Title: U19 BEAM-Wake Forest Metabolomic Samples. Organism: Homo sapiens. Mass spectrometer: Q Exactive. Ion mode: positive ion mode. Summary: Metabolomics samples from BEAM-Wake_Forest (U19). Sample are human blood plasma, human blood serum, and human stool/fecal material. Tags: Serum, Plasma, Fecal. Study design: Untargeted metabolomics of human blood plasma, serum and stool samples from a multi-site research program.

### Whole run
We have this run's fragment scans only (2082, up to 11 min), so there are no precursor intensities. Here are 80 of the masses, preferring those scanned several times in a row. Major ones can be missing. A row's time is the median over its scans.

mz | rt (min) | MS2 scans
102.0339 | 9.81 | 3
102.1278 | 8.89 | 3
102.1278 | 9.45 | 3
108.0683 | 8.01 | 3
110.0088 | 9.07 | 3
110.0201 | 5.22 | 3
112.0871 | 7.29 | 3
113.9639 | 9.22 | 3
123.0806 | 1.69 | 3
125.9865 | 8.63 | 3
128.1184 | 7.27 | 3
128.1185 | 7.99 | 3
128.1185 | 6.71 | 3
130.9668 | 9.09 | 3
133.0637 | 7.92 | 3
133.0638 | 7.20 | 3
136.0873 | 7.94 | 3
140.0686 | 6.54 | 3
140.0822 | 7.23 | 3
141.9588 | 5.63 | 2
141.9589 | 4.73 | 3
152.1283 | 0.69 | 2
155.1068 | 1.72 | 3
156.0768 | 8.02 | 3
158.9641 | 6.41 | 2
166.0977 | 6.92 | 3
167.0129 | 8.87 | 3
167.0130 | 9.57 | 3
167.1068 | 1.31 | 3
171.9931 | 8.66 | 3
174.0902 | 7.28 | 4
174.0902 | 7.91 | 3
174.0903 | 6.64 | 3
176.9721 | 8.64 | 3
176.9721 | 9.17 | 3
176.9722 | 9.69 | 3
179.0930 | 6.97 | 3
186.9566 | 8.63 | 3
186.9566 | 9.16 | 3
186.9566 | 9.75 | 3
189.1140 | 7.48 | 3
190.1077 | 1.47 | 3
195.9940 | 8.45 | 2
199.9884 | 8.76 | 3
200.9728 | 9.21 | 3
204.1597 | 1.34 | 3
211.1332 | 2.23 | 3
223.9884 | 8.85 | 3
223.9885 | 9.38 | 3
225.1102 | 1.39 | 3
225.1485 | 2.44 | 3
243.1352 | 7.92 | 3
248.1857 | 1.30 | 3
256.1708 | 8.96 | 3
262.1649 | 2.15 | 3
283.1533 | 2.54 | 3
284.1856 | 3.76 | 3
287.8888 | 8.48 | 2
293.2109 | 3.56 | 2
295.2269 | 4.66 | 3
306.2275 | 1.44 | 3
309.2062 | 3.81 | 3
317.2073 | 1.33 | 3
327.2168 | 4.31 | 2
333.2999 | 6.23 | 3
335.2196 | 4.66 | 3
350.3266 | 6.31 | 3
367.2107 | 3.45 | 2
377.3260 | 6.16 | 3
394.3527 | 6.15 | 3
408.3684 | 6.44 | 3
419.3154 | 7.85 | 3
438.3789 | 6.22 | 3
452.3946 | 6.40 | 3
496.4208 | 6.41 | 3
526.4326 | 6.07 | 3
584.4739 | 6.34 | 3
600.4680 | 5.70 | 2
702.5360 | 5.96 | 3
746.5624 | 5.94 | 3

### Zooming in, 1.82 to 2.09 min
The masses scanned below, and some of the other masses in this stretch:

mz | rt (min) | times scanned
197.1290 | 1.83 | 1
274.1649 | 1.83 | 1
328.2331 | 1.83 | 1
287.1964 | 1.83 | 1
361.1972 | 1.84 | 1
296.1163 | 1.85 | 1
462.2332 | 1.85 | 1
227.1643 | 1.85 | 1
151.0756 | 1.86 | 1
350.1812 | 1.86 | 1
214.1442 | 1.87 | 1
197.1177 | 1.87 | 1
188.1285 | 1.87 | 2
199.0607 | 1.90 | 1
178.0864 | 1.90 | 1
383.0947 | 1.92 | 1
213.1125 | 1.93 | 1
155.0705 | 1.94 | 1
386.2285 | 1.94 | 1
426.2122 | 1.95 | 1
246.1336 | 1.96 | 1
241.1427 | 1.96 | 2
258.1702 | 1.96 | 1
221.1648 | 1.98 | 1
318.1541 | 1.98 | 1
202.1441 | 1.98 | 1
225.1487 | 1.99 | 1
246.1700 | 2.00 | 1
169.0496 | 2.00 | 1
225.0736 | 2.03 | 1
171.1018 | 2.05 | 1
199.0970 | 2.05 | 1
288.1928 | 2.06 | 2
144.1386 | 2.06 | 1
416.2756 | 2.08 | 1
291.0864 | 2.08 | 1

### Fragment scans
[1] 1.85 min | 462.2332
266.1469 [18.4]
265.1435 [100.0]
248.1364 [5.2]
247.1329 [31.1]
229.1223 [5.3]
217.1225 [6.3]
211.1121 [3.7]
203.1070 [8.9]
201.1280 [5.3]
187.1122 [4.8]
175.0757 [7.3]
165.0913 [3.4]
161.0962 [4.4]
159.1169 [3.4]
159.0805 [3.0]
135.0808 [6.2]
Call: C21H36NO10+; most likely C21H32O10 as [M+NH4]+. No structure assigned. Estimated probability 0.99. Likely class: Prenol lipids.
Annotated peaks: 135.0808 = C9H11O+; 161.0962 = C11H13O+; 175.0757 = C11H11O2+; 187.1122 = C13H15O+; 201.1280 = C14H17O+; 203.1070 = C13H15O2+; 217.1225 = C14H17O2+; 229.1223 = C15H17O2+; 247.1329 = C15H19O3+; 265.1435 = C15H21O4+
Ranked candidates for C21H32O10 [M+NH4]+: dihydrophaseic acid 4-O-glucoside, CC(C=CC1(O)C2(C)COC1(C)CC(OC1OC(CO)C(O)C(O)C1O)C2)=CC(=O)O 0.28; CC1C2(OC3OC(CO)C(O)C(O)C3O)CC34CC(=O)OC3(CC(O)C4C)C1(C)CO2 0.05; none of these 0.67

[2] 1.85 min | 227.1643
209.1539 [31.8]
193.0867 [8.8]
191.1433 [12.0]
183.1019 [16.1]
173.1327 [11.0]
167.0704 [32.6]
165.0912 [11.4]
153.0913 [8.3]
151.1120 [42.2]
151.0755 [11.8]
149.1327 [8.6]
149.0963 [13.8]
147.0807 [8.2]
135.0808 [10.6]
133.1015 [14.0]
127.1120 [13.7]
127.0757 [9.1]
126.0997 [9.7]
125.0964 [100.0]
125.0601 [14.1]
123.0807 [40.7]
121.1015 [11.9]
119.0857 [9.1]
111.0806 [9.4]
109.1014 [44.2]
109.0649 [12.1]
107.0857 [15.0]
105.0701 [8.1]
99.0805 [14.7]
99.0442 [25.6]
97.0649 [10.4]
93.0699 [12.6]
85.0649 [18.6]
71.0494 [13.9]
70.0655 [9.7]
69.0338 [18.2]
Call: The ion is C13H23O3+. Estimated probability 1.00.
Annotated peaks: 69.0338 = C4H5O+; 71.0494 = C4H7O+; 85.0649 = C5H9O+; 93.0699 = C7H9+; 97.0649 = C6H9O+; 99.0442 = C5H7O2+; 99.0805 = C6H11O+; 105.0701 = C8H9+; 107.0857 = C8H11+; 109.0649 = C7H9O+; 109.1014 = C8H13+; 111.0806 = C7H11O+; 119.0857 = C9H11+; 121.1015 = C9H13+; 123.0807 = C8H11O+; 125.0601 = C7H9O2+; 125.0964 = C8H13O+; 127.0757 = C7H11O2+; 127.1120 = C8H15O+; 133.1015 = C10H13+; 147.0807 = C10H11O+; 149.0963 = C10H13O+; 149.1327 = C11H17+ (loss of C2H6O3); 151.1120 = C10H15O+ (loss of C3H8O2); 153.0913 = C9H13O2+ (loss of C4H10O); 165.0912 = C10H13O2+; 173.1327 = C13H17+ (loss of 3 H2O); 183.1019 = C10H15O3+ (loss of C3H8); 191.1433 = C13H19O+ (loss of 2 H2O); 209.1539 = C13H21O2+ (loss of H2O)

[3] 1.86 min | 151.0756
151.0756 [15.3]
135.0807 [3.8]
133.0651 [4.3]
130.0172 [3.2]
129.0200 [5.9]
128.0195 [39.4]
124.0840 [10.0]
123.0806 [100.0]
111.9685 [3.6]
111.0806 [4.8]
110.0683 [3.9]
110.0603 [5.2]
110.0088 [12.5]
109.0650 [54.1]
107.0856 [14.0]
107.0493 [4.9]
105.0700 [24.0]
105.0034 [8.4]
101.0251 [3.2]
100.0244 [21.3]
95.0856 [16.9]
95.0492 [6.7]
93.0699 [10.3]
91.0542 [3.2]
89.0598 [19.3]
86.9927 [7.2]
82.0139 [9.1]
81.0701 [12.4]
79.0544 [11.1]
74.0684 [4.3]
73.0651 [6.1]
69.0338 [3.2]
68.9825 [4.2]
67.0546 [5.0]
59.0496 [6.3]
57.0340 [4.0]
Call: The ion is C9H11O2+. Estimated probability 0.96.
Annotated peaks: 57.0340 = C3H5O+ (loss of C6H6O); 59.0496 = C3H7O+ (loss of C6H4O); 67.0546 = C5H7+ (loss of C4H4O2); 79.0544 = C6H7+ (loss of C3H4O2); 81.0701 = C6H9+ (loss of C3H2O2); 93.0699 = C7H9+ (loss of C2H2O2); 95.0492 = C6H7O+ (loss of C3H4O); 95.0856 = C7H11+ (loss of C2O2); 105.0700 = C8H9+ (loss of CH2O2); 107.0493 = C7H7O+ (loss of C2H4O); 107.0856 = C8H11+ (loss of CO2); 109.0650 = C7H9O+ (loss of C2H2O); 123.0806 = C8H11O+ (loss of CO); 133.0651 = C9H9O+ (loss of H2O); 151.0756 = C9H11O2+ (precursor)

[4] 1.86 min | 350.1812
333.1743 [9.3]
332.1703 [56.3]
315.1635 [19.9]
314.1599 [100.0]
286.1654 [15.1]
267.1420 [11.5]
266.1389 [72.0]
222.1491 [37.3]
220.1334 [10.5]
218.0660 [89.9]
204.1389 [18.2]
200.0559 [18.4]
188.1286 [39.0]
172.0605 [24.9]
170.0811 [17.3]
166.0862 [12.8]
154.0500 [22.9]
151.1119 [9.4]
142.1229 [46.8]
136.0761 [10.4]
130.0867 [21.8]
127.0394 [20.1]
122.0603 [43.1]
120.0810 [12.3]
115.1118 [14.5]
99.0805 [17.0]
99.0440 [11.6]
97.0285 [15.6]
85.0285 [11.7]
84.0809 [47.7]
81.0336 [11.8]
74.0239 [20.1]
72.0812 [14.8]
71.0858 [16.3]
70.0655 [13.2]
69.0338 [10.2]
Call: C15H28NO8+; most likely C15H27NO8 as [M+H]+. No structure assigned. Estimated probability 0.99.
Annotated peaks: 69.0338 = C4H5O+; 70.0655 = C4H8N+; 71.0858 = C5H11+; 72.0812 = C4H10N+; 74.0239 = C2H4NO2+; 81.0336 = C5H5O+; 84.0809 = C5H10N+; 85.0285 = C4H5O2+; 97.0285 = C5H5O2+; 99.0440 = C5H7O2+; 99.0805 = C6H11O+; 115.1118 = C7H15O+; 120.0810 = C8H10N+; 122.0603 = C7H8NO+; 127.0394 = C6H7O3+; 130.0867 = C6H12NO2+; 136.0761 = C8H10NO+; 142.1229 = C8H16NO+; 151.1119 = C10H15O+; 154.0500 = C7H8NO3+; 166.0862 = C9H12NO2+; 170.0811 = C8H12NO3+; 172.0605 = C7H10NO4+; 188.1286 = C9H18NO3+; 204.1389 = C13H18NO+; 218.0660 = C8H12NO6+; 220.1334 = C13H18NO2+; 222.1491 = C13H20NO2+; 266.1389 = C14H20NO4+; 286.1654 = C14H24NO5+ (loss of CH2O2 + H2O); 314.1599 = C15H24NO6+ (loss of 2 H2O); 332.1703 = C15H26NO7+ (loss of H2O)

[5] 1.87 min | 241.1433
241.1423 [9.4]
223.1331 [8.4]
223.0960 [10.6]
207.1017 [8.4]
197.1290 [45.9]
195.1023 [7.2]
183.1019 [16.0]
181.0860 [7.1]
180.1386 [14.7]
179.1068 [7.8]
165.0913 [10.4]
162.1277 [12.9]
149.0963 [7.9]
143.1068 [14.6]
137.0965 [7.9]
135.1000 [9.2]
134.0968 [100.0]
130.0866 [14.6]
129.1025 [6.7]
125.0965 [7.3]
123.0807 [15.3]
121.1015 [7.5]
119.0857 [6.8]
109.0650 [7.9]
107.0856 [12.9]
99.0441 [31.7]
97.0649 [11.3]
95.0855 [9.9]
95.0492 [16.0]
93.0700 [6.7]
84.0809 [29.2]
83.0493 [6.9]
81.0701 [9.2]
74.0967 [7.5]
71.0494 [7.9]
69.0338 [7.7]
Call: Low-mass fragments fit 165.0913 C10H13O2+, 162.1277 C11H16N+, 149.0963 C10H13O+, 143.1068 C8H15O2+, 137.0965 C9H13O+, 134.0968 C9H12N+, 125.0965 C8H13O+, 123.0807 C8H11O+, 121.1015 C9H13+, 119.0857 C9H11+, 109.0650 C7H9O+, 107.0856 C8H11+, 99.0441 C5H7O2+, 97.0649 C6H9O+, 95.0855 C7H11+, 95.0492 C6H7O+, 93.0700 C7H9+, 84.0809 C5H10N+, 83.0493 C5H7O+, 81.0701 C6H9+, 74.0967 C4H12N+, 71.0494 C4H7O+, 69.0338 C4H5O+.

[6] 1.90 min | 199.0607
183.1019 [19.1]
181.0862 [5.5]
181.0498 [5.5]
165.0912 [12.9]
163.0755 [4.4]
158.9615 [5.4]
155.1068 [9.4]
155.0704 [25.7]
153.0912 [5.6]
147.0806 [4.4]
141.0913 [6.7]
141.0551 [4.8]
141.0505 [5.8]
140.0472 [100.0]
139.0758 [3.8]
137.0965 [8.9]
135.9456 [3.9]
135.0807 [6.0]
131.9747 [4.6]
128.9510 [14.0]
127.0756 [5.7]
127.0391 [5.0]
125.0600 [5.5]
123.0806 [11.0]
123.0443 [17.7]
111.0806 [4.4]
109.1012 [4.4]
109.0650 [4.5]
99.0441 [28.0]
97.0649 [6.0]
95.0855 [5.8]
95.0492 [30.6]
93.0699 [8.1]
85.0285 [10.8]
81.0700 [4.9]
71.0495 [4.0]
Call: C9H11O5+; most likely C9H10O5 as [M+H]+. No structure assigned. Estimated probability 0.99.
Annotated peaks: 71.0495 = C4H7O+; 81.0700 = C6H9+; 85.0285 = C4H5O2+; 93.0699 = C7H9+; 95.0492 = C6H7O+; 97.0649 = C6H9O+; 99.0441 = C5H7O2+; 109.0650 = C7H9O+ (loss of C2H2O4); 111.0806 = C7H11O+ (loss of C2O4); 123.0443 = C7H7O2+ (loss of C2H4O3); 125.0600 = C7H9O2+ (loss of C2H2O3); 127.0391 = C6H7O3+ (loss of C3H4O2); 127.0756 = C7H11O2+ (loss of C2O3); 140.0472 = C7H8O3+•; 141.0551 = C7H9O3+ (loss of C2H2O2); 155.0704 = C8H11O3+ (loss of CO2); 181.0498 = C9H9O4+ (loss of H2O)
Ranked candidates for C9H10O5 [M+H]+: Syringic acid, COc1cc(C(=O)O)cc(OC)c1O 0.09; 3-Hydroxy-4,5-dimethoxybenzoic acid, COc1cc(C(=O)O)cc(O)c1OC 0.06; none of these 0.85

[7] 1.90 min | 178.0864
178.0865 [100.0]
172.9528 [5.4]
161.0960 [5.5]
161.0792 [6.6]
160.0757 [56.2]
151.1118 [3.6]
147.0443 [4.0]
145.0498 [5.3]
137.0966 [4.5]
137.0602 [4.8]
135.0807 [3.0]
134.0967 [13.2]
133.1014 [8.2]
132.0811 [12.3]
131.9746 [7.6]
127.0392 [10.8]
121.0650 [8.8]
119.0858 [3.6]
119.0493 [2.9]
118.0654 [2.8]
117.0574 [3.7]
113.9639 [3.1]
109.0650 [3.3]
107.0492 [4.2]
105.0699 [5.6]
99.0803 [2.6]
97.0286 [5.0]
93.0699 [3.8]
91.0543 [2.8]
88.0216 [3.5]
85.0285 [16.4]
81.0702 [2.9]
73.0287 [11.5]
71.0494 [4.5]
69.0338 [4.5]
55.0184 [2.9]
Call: Best ion formula, uncertain: C10H12NO2+. Estimated probability 0.81.
Annotated peaks: 55.0184 = C3H3O+; 69.0338 = C4H5O+; 71.0494 = C4H7O+; 73.0287 = C3H5O2+; 81.0702 = C6H9+ (loss of C4H3NO2); 85.0285 = C4H5O2+ (loss of C6H7N); 91.0543 = C7H7+ (loss of C3H5NO2); 93.0699 = C7H9+ (loss of C3H3NO2); 97.0286 = C5H5O2+ (loss of C5H7N); 105.0699 = C8H9+ (loss of C2H3NO2); 107.0492 = C7H7O+ (loss of C3H5NO); 109.0650 = C7H9O+ (loss of C3H3NO); 118.0654 = C8H8N+ (loss of C2H4O2); 119.0493 = C8H7O+ (loss of C2H5NO); 119.0858 = C9H11+ (loss of CHNO2); 121.0650 = C8H9O+ (loss of C2H3NO); 132.0811 = C9H10N+ (loss of CH2O2); 134.0967 = C9H12N+ (loss of CO2); 135.0807 = C9H11O+ (loss of HNCO); 137.0602 = C8H9O2+ (loss of C2H3N); 147.0443 = C9H7O2+ (loss of CH5N); 160.0757 = C10H10NO+ (loss of H2O); 178.0865 = C10H12NO2+ (precursor)

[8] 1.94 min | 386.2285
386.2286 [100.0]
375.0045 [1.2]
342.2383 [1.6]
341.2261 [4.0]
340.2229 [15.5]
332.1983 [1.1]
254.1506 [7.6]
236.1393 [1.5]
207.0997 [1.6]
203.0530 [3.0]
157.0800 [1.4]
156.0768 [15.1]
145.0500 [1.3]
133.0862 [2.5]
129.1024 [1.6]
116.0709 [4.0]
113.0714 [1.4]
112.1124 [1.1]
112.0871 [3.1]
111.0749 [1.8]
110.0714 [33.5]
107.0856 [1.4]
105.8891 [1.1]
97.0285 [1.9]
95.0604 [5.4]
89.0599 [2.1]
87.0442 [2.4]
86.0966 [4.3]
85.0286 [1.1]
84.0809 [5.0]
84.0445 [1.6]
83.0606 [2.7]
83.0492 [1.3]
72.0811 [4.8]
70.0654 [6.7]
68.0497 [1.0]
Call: Best ion formula, uncertain: C18H32N3O6+. Estimated probability 0.89. Likely class: Carboxylic acids and derivatives.
Annotated peaks: 70.0654 = C4H8N+; 72.0811 = C4H10N+; 83.0606 = C4H7N2+; 84.0445 = C4H6NO+; 84.0809 = C5H10N+; 86.0966 = C5H12N+; 87.0442 = C4H7O2+; 89.0599 = C4H9O2+; 95.0604 = C5H7N2+; 97.0285 = C5H5O2+; 107.0856 = C8H11+; 110.0714 = C5H8N3+; 112.0871 = C5H10N3+; 113.0714 = C5H9N2O+; 116.0709 = C5H10NO2+; 129.1024 = C6H13N2O+; 133.0862 = C6H13O3+; 156.0768 = C6H10N3O2+; 236.1393 = C12H18N3O2+; 254.1506 = C12H20N3O3+; 340.2229 = C17H30N3O4+ (loss of CH2O2); 342.2383 = C17H32N3O4+ (loss of CO2); 386.2286 = C18H32N3O6+ (precursor)

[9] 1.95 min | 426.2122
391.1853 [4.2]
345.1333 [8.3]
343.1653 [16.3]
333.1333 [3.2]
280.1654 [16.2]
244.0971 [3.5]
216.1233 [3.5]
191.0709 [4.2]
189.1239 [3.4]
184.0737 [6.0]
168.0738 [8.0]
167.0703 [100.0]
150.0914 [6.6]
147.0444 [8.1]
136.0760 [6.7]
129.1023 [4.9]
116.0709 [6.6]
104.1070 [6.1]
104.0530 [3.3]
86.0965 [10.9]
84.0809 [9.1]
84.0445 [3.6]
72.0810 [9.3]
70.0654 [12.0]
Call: C21H32NO8+; most likely C21H28O8 as [M+NH4]+. No structure assigned. Estimated probability 0.94.
Annotated peaks: 147.0444 = C9H7O2+; 150.0914 = C9H12NO+; 167.0703 = C9H11O3+; 191.0709 = C11H11O3+; 345.1333 = C19H21O6+

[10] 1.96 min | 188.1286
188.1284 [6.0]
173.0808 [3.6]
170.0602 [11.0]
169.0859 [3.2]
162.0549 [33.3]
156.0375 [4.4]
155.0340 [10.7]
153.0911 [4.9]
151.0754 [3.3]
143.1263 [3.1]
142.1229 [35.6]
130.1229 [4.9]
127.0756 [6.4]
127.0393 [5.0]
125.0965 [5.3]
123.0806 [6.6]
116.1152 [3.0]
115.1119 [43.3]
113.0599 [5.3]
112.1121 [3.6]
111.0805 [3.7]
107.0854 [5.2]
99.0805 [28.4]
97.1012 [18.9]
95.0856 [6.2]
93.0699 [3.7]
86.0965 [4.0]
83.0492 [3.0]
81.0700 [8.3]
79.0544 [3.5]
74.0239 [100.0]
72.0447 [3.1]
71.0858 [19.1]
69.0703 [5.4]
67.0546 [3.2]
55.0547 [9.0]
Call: Tentatively 2-amino-4-oxononanoic acid, CCCCCC(=O)CC(N)C(=O)O or a related isomer (C9H17NO3, [M+H]+). Estimated probability 0.51. Likely class: Carboxylic acids and derivatives.
Annotated peaks: 55.0547 = C4H7+; 69.0703 = C5H9+; 71.0858 = C5H11+; 74.0239 = C2H4NO2+; 81.0700 = C6H9+; 95.0856 = C7H11+ (loss of C2H7NO3); 97.1012 = C7H13+ (loss of C2H5NO3); 99.0805 = C6H11O+ (loss of C3H7NO2); 107.0854 = C8H11+; 113.0599 = C6H9O2+ (loss of C3H9NO); 115.1119 = C7H15O+ (loss of C2H3NO2); 123.0806 = C8H11O+; 125.0965 = C8H13O+ (loss of CH5NO2); 127.0756 = C7H11O2+ (loss of C2H7NO); 130.1229 = C7H16NO+ (loss of C2H2O2); 142.1229 = C8H16NO+ (loss of CH2O2); 153.0911 = C9H13O2+ (loss of H2O + NH3); 188.1284 = C9H18NO3+ (precursor)
Ranked candidates for C9H17NO3 [M+H]+: 2-amino-4-oxononanoic acid, CCCCCC(=O)CC(N)C(=O)O 0.41; none of these 0.59

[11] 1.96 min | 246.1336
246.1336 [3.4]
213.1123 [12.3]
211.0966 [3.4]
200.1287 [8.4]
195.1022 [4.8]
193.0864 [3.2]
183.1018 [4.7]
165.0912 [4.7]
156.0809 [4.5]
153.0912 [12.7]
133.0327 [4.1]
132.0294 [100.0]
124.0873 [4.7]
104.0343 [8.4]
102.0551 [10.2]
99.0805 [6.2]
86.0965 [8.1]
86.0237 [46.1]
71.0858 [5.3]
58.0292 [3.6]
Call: C11H20NO5+; most likely C11H19NO5 as [M+H]+. No structure assigned. Estimated probability 0.96. Likely class: Carboxylic acids and derivatives.
Annotated peaks: 71.0858 = C5H11+; 86.0237 = C3H4NO2+; 86.0965 = C5H12N+; 99.0805 = C6H11O+; 102.0551 = C4H8NO2+; 104.0343 = C3H6NO3+; 132.0294 = C4H6NO4+; 153.0912 = C9H13O2+ (loss of C2H7NO3); 156.0809 = C11H10N+; 165.0912 = C10H13O2+; 183.1018 = C10H15O3+ (loss of CH5NO2); 200.1287 = C10H18NO3+ (loss of CH2O2); 246.1336 = C11H20NO5+ (precursor)
Ranked candidates for C11H19NO5 [M+H]+: CCCCCC(=O)CC(NCC(=O)O)C(=O)O (in silico) 0.21; none of these 0.79

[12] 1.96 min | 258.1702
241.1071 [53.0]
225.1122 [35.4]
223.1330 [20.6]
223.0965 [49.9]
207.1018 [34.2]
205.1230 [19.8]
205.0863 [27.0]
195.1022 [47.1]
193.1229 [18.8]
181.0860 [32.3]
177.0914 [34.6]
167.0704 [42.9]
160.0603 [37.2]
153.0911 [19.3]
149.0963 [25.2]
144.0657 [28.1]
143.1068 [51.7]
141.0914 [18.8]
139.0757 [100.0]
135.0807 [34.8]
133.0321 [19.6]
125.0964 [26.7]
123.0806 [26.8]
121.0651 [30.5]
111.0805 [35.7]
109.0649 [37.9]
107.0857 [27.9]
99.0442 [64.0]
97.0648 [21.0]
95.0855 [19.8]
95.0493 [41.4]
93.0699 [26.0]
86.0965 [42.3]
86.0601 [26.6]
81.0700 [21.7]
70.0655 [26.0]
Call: The ion is C13H24NO4+. Estimated probability 0.98.
Annotated peaks: 81.0700 = C6H9+; 93.0699 = C7H9+; 95.0493 = C6H7O+; 95.0855 = C7H11+; 97.0648 = C6H9O+; 99.0442 = C5H7O2+; 107.0857 = C8H11+; 109.0649 = C7H9O+; 111.0805 = C7H11O+; 121.0651 = C8H9O+; 123.0806 = C8H11O+; 125.0964 = C8H13O+; 135.0807 = C9H11O+; 139.0757 = C8H11O2+; 141.0914 = C8H13O2+; 143.1068 = C8H15O2+; 149.0963 = C10H13O+; 153.0911 = C9H13O2+; 160.0603 = C6H10NO4+ (loss of C7H14); 177.0914 = C11H13O2+; 181.0860 = C10H13O3+; 193.1229 = C12H17O2+; 195.1022 = C11H15O3+; 205.1230 = C13H17O2+ (loss of 2 H2O + NH3); 223.1330 = C13H19O3+ (loss of H2O + NH3)

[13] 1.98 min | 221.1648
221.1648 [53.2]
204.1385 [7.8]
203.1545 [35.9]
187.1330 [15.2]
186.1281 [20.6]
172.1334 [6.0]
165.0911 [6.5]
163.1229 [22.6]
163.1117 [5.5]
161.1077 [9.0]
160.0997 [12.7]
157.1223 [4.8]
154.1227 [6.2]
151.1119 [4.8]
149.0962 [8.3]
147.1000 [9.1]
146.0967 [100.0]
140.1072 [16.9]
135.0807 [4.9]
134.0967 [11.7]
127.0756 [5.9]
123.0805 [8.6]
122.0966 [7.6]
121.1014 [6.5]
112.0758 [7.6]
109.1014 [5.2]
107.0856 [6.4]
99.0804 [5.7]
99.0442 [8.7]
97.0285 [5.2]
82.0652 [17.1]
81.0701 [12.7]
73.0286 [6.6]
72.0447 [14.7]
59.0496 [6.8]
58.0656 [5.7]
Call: C13H21N2O+; most likely C13H20N2O as [M+H]+. No structure assigned. Estimated probability 0.82.
Annotated peaks: 58.0656 = C3H8N+; 59.0496 = C3H7O+; 72.0447 = C3H6NO+; 81.0701 = C6H9+; 82.0652 = C5H8N+; 99.0804 = C6H11O+; 107.0856 = C8H11+; 109.1014 = C8H13+; 112.0758 = C6H10NO+; 121.1014 = C9H13+; 122.0966 = C8H12N+ (loss of C5H9NO); 123.0805 = C8H11O+ (loss of C5H10N2); 134.0967 = C9H12N+ (loss of C4H9NO); 135.0807 = C9H11O+ (loss of C4H10N2); 140.1072 = C8H14NO+ (loss of C5H7N); 146.0967 = C10H12N+ (loss of C3H9NO); 149.0962 = C10H13O+ (loss of C3H8N2); 151.1119 = C10H15O+ (loss of C3H6N2); 154.1227 = C9H16NO+ (loss of C4H5N); 160.0997 = C10H12N2+•; 161.1077 = C10H13N2+ (loss of C3H8O); 163.1117 = C11H15O+ (loss of C2H6N2); 163.1229 = C10H15N2+ (loss of C3H6O); 186.1281 = C13H16N+ (loss of H2O + NH3); 203.1545 = C13H19N2+ (loss of H2O); 204.1385 = C13H18NO+ (loss of NH3); 221.1648 = C13H21N2O+ (precursor)

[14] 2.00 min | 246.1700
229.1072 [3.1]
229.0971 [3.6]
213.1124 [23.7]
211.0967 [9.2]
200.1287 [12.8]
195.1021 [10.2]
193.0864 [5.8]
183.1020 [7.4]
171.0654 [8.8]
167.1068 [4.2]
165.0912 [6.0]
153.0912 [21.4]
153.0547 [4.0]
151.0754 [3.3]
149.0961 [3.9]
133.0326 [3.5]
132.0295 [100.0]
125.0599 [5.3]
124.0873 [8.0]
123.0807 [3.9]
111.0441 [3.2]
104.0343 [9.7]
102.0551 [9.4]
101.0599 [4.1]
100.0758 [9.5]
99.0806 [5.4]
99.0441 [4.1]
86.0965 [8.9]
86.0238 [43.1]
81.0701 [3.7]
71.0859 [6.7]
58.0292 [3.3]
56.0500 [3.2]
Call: Best ion formula, uncertain: C12H24NO4+. Estimated probability 0.87.
Annotated peaks: 71.0859 = C5H11+; 86.0238 = C3H4NO2+; 86.0965 = C5H12N+; 99.0441 = C5H7O2+; 99.0806 = C6H11O+; 100.0758 = C5H10NO+; 101.0599 = C5H9O2+; 102.0551 = C4H8NO2+; 104.0343 = C3H6NO3+; 125.0599 = C7H9O2+; 132.0295 = C4H6NO4+; 153.0912 = C9H13O2+; 165.0912 = C10H13O2+; 167.1068 = C10H15O2+; 183.1020 = C10H15O3+; 200.1287 = C10H18NO3+ (loss of C2H6O)

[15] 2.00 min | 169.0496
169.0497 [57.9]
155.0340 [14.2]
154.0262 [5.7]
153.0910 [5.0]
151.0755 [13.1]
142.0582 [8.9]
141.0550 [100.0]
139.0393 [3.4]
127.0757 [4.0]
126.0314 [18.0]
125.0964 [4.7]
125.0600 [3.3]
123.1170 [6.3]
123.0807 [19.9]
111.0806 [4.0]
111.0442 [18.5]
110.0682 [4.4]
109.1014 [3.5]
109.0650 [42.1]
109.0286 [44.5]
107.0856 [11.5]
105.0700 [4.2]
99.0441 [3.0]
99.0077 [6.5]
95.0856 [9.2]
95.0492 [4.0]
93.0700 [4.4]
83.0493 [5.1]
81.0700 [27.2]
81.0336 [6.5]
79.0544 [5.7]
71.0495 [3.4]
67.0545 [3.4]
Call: C8H9O4+; most likely C8H8O4 as [M+H]+. No structure assigned. Estimated probability 0.96.
Annotated peaks: 79.0544 = C6H7+ (loss of C2H2O4); 81.0336 = C5H5O+ (loss of C3H4O3); 81.0700 = C6H9+ (loss of C2O4); 83.0493 = C5H7O+ (loss of C3H2O3); 99.0077 = C4H3O3+ (loss of C4H6O); 109.0286 = C6H5O2+ (loss of C2H4O2); 111.0442 = C6H7O2+ (loss of C2H2O2); 126.0314 = C6H6O3+•; 141.0550 = C7H9O3+ (loss of CO); 155.0340 = C7H7O4+ (loss of CH2); 169.0497 = C8H9O4+ (precursor)
Ranked candidates for C8H8O4 [M+H]+: 2,6-Dimethoxyquinone, COC1=CC(=O)C=C(OC)C1=O 0.18; 2,5-Dimethoxy-1,4-benzoquinone, COC1=CC(=O)C(OC)=CC1=O 0.14; 4,5-dimethoxycyclohexa-3,5-diene-1,2-dione, COC1=CC(=O)C(=O)C=C1OC 0.05; 3,5-dimethoxycyclohexa-3,5-diene-1,2-dione, COC1=CC(=O)C(=O)C(OC)=C1 0.04; none of these 0.59

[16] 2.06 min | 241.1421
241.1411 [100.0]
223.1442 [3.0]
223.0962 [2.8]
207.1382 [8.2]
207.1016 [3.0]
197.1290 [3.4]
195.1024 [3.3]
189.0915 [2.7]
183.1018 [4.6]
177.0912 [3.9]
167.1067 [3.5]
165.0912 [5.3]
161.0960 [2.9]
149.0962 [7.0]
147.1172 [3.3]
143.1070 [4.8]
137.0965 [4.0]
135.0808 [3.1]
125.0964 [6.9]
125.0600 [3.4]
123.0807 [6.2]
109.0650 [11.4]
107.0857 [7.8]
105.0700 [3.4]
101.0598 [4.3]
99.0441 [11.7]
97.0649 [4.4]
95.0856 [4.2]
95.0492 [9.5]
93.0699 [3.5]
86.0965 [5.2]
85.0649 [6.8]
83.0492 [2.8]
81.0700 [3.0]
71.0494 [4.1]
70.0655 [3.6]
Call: Low-mass fragments fit 165.0912 C10H13O2+, 149.0962 C10H13O+, 147.1172 C11H15+, 143.1070 C8H15O2+, 137.0965 C9H13O+, 135.0808 C9H11O+, 125.0964 C8H13O+, 125.0600 C7H9O2+, 123.0807 C8H11O+, 109.0650 C7H9O+, 107.0857 C8H11+, 105.0700 C8H9+, 101.0598 C5H9O2+, 99.0441 C5H7O2+, 97.0649 C6H9O+, 95.0856 C7H11+, 95.0492 C6H7O+, 93.0699 C7H9+, 86.0965 C5H12N+, 85.0649 C5H9O+, 83.0492 C5H7O+, 81.0700 C6H9+, 71.0494 C4H7O+, 70.0655 C4H8N+.

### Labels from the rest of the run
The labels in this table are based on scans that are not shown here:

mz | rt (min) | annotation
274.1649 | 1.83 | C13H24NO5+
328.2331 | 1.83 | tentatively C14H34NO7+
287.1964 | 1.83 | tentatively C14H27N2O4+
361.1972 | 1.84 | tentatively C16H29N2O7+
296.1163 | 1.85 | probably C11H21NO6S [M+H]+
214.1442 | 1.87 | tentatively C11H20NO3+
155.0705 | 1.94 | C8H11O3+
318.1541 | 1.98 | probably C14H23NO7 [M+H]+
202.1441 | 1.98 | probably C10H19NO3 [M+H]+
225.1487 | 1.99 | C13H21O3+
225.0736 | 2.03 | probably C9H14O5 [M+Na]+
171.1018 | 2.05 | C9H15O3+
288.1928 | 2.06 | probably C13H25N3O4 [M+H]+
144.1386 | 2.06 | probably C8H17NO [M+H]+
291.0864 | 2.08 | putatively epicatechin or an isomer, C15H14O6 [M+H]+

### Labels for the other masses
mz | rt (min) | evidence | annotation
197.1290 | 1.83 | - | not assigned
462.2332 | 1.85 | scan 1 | probably C21H32O10 [M+NH4]+
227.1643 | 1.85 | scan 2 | C13H23O3+
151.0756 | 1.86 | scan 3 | C9H11O2+
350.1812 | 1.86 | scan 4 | probably C15H27NO8 [M+H]+
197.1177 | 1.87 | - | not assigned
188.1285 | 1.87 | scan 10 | tentatively 2-amino-4-oxononanoic acid or an isomer, C9H17NO3 [M+H]+
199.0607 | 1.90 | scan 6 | probably C9H10O5 [M+H]+
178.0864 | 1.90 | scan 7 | tentatively C10H12NO2+
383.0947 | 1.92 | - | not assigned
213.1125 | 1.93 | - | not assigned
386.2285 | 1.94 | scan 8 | tentatively C18H32N3O6+
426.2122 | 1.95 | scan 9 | probably C21H28O8 [M+NH4]+
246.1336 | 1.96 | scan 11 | probably C11H19NO5 [M+H]+
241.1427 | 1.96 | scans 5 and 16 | not assigned
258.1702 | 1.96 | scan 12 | C13H24NO4+
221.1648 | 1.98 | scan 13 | probably C13H20N2O [M+H]+
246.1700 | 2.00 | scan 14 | tentatively C12H24NO4+
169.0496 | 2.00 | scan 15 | probably C8H8O4 [M+H]+
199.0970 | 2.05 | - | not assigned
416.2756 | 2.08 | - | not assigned